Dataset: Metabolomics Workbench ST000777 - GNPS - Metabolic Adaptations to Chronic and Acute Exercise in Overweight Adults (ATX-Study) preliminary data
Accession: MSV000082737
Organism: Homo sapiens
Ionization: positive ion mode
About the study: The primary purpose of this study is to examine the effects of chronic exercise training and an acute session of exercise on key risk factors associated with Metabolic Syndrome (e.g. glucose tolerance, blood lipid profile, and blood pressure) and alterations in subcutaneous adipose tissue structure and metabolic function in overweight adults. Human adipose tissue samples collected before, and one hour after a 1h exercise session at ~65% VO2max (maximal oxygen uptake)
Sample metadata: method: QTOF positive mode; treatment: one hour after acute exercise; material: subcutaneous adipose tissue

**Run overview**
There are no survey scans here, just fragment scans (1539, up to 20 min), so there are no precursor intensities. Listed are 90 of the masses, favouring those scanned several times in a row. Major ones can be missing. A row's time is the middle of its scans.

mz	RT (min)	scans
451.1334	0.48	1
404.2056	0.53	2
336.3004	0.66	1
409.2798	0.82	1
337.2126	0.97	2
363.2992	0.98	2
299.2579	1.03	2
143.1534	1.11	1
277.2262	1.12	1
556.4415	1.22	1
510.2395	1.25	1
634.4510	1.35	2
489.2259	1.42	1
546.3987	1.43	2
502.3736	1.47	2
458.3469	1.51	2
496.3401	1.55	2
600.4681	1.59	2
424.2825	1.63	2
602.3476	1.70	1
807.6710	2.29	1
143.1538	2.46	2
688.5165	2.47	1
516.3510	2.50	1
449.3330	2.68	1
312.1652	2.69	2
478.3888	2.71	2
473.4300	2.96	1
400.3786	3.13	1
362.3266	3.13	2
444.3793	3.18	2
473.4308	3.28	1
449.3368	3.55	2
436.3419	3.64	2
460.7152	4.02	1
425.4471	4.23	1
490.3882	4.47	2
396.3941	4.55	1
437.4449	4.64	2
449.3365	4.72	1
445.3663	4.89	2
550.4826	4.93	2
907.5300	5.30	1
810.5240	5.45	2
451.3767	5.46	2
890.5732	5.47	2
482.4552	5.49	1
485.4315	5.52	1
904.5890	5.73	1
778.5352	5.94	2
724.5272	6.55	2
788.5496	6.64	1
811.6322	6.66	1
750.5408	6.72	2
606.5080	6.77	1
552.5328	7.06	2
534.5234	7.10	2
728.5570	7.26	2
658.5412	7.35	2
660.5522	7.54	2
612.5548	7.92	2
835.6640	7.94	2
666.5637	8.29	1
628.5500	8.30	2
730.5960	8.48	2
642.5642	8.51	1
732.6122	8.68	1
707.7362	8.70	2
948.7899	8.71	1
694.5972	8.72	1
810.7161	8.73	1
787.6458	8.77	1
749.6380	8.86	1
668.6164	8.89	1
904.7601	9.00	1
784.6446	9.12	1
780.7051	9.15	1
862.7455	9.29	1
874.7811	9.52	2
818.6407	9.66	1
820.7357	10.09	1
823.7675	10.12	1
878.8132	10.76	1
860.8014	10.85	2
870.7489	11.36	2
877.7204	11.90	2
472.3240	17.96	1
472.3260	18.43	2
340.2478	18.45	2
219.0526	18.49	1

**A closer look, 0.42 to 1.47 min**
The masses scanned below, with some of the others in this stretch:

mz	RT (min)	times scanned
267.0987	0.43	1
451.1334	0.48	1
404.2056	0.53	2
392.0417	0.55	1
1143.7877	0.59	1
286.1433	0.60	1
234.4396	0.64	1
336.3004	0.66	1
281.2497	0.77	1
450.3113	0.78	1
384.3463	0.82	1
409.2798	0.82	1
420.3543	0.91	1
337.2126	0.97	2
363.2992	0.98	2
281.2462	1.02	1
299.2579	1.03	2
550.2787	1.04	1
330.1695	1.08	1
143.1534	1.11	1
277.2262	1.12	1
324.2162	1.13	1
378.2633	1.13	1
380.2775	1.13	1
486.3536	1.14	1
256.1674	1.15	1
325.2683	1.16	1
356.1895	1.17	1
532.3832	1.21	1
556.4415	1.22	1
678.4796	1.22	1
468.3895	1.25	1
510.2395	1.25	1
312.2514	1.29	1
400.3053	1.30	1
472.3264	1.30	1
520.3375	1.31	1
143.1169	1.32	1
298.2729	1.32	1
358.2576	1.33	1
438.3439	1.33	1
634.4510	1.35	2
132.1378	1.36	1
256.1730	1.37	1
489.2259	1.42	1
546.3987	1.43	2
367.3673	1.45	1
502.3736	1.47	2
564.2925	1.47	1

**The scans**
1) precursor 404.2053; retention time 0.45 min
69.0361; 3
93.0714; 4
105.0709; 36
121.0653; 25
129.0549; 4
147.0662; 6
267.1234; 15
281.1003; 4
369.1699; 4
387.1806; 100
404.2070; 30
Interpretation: Ion C22H30NO6+, likely [M+NH4]+ of C22H26O6; structure open. (p = 0.99).
Annotated peaks:
  m/z 105.0709 C8H9+
  m/z 121.0653 C8H9O+
  m/z 147.0662 C6H11O4+
  m/z 267.1234 C14H19O5+
  m/z 369.1699 C22H25O5+ (H2O + NH3 lost)
  m/z 387.1806 C22H27O6+ (NH3 lost)
  m/z 404.2070 C22H30NO6+ precursor
Chance of each structure for C22H26O6 [M+NH4]+:
  Cc1ccc(C2OC3COC(c4ccc(C)cc4)OC3C(C(O)CO)O2)cc1, p=47%
  Cc1cccc(C2OC3COC(c4cccc(C)c4)OC3C(C(O)CO)O2)c1, p=6%
  Cc1ccccc1C1OC2COC(c3ccccc3C)OC2C(C(O)CO)O1, p=5%
  Cc1ccc(C2OCC(C3OC(c4ccc(C)cc4)OC3C(O)CO)O2)cc1, p=4%
  not listed, p=38%

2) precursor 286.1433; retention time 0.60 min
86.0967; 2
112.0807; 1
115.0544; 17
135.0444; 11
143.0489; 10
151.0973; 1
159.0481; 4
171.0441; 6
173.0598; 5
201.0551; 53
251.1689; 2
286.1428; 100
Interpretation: Piperine, C17H19NO3, [M+H]+, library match (level 2). SMILES O=C(C=CC=Cc1ccc2c(c1)OCO2)N1CCCCC1. Compound class: Alkaloids and derivatives.
Annotated peaks:
  m/z 86.0967 C5H12N+ from *N1CCCCC1
  m/z 115.0544 C9H7+
  m/z 135.0444 C8H7O2+
  m/z 143.0489 C10H7O+
  m/z 171.0441 C11H7O2+
  m/z 173.0598 C11H9O2+ from *C=CC=Cc1ccc2c(c1)OCO2
  m/z 201.0551 C12H9O3+ from *C(=O)C=CC=Cc1ccc2c(c1)OCO2
  m/z 286.1428 C17H20NO3+ precursor

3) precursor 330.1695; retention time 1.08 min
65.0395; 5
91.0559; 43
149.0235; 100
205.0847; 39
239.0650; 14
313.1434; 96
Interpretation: Ion formula probably C19H24NO4+. Another ion of the same compound would help confirm this. (p = 0.77).
Annotated peaks:
  m/z 65.0395 C5H5+
  m/z 149.0235 C8H5O3+
  m/z 313.1434 C19H21O4+ (NH3 lost)

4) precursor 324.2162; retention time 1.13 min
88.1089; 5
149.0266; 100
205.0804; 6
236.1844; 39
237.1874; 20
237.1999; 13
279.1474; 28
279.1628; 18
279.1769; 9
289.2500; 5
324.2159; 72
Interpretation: Composition C18H30NO4+; not identified further. A better scan would help confirm this.

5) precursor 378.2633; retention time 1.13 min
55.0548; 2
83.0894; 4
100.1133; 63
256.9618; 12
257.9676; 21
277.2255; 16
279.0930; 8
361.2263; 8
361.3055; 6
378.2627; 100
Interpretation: Ion formula probably C22H36NO4+. A better scan would help confirm this.

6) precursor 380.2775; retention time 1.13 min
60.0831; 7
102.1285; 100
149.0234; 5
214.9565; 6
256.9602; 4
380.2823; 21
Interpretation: Ion formula probably C22H38NO4+. A better scan would help confirm this. (p = 0.72).
Annotated peaks:
  m/z 102.1285 C6H16N+
  m/z 149.0234 C8H5O3+
  m/z 380.2823 C22H38NO4+ precursor
Chance of each structure for C22H38NO4 [M]+:
  CCC(C)(C)C(O)(C(=O)OCC[N+](CC)(CC)CC)c1ccc(OC)cc1, p=14%
  not listed, p=86%

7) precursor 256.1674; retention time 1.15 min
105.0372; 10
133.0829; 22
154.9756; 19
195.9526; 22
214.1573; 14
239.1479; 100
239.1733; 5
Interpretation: Ion formula probably C17H22NO+. A better scan would help confirm this. Some main peaks are unassigned, so the spectrum may be mixed.

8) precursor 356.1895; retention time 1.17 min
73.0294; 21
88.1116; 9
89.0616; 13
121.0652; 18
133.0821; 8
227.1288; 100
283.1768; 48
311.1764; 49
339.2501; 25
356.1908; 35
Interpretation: Ion formula probably C14H30NO9+. The call may need more than this one scan.

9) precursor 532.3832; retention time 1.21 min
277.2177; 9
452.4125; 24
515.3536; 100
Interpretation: Composition C28H54NO8+; not identified further. A better scan would help confirm this.

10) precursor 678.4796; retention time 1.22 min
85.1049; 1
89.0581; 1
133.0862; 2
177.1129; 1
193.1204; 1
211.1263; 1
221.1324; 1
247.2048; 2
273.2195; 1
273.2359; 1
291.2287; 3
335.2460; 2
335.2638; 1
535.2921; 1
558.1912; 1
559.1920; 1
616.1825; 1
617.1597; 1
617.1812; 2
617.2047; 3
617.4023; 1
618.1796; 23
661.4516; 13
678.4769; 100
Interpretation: Ion formula probably C35H68NO11+.

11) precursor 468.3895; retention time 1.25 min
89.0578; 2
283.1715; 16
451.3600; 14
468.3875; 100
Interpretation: Ion formula probably C24H54NO7+. A better scan would help confirm this.

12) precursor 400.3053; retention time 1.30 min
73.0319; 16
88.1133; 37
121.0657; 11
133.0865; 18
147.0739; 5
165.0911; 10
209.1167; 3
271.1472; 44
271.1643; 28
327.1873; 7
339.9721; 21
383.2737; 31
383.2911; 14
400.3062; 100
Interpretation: Ion formula probably C22H42NO5+. A better scan would help confirm this.

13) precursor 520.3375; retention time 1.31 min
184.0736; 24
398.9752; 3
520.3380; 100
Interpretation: Tentatively the lipid LPC 18:2 (C26H50NO7P, [M+H]+). A better scan would help confirm this. (p = 0.53).
Annotated peaks:
  m/z 184.0736 C5H15NO4P+
  m/z 520.3380 C26H51NO7P+ precursor

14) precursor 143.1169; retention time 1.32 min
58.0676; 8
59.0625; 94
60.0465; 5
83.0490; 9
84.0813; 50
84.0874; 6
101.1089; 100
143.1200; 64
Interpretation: Ion formula probably C7H15N2O+. The call may need more than this one scan.

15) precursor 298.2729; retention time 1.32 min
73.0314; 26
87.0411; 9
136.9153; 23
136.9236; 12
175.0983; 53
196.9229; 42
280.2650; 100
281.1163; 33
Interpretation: Composition C18H36NO2+; not identified further.

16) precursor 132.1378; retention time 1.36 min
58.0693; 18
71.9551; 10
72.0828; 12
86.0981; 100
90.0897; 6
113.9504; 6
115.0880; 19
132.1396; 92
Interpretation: Ion formula probably C7H18NO+. The call may need more than this one scan. Some main peaks are unassigned, so the spectrum may be mixed.

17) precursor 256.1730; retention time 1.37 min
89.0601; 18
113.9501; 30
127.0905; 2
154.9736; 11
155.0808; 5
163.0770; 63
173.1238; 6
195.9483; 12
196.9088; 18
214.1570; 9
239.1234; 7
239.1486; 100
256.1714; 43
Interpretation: Precursor loses NH3 to 239.1486.

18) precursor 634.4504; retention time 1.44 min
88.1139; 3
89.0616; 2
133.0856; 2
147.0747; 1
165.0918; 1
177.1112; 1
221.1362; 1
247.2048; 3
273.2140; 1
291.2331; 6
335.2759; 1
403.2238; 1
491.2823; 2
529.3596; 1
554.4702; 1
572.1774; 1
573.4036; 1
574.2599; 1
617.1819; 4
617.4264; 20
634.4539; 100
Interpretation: [M+NH4]+ of C33H60O10; best candidate, uncertain: Nonoxynol-9, CCCCCCCCCc1ccc(OCCOCCOCCOCCOCCOCCOCCOCCOCCO)cc1. A better scan would help confirm this. (p = 0.54).
Annotated peaks:
  m/z 133.0856 C6H13O3+
  m/z 177.1112 C8H17O4+
  m/z 247.2048 C17H27O+
  m/z 291.2331 C19H31O2+
  m/z 617.4264 C33H61O10+ (NH3 lost)
  m/z 634.4539 C33H64NO10+ precursor
Chance of each structure for C33H60O10 [M+NH4]+:
  Nonoxynol-9, CCCCCCCCCc1ccc(OCCOCCOCCOCCOCCOCCOCCOCCOCCO)cc1, p=54%
  not listed, p=46%

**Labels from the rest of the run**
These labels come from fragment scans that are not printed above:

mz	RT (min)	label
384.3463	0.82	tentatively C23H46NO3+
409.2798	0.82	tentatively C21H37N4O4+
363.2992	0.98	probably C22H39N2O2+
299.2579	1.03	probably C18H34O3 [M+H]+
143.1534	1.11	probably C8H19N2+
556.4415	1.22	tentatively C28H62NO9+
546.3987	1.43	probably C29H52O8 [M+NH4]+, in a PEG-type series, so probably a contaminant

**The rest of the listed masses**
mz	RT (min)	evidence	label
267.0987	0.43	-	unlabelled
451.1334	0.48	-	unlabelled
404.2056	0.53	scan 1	probably C22H26O6 [M+NH4]+
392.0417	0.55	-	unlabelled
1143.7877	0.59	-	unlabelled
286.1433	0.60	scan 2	putatively Piperine, C17H19NO3 [M+H]+
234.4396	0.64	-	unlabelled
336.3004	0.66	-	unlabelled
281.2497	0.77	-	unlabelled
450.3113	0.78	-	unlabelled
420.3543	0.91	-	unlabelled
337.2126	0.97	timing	probably [M+K]+ of the molecule that gives 299.2579 (C18H34O3)
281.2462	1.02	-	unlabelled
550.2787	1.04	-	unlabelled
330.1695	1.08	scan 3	tentatively C19H24NO4+
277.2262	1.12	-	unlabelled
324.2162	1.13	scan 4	probably C18H30NO4+
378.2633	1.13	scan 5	tentatively C22H36NO4+
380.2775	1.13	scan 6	tentatively C22H38NO4+
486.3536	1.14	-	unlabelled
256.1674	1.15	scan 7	tentatively C17H22NO+ (the spectrum may be mixed)
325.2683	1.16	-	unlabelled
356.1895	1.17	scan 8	tentatively C14H30NO9+
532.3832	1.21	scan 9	probably C28H54NO8+
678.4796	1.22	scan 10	tentatively C35H68NO11+, in a PEG-type series, so probably a contaminant
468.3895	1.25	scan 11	tentatively C24H54NO7+
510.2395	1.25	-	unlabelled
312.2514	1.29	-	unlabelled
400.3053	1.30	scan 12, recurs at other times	tentatively C22H42NO5+ (perhaps background, or a peak's tail)
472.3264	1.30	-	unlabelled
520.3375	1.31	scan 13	tentatively LPC 18:2, C26H50NO7P [M+H]+
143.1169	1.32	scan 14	tentatively C7H15N2O+
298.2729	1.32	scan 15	probably C18H36NO2+
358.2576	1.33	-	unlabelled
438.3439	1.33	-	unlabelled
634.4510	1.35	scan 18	tentatively Nonoxynol-9, C33H60O10 [M+NH4]+, usually a lab contaminant
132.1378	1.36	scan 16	tentatively C7H18NO+ (the spectrum may be mixed)
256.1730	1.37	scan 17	unlabelled
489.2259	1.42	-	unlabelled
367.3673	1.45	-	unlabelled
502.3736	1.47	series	likely a PEG-type polymer or detergent, one of a series 44.026 Da apart in neutral mass
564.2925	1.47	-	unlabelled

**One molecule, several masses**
- At 1.03 min, 2 masses probably come from one molecule, C18H34O3: 299.2579 [M+H]+ and 337.2126 [M+K]+.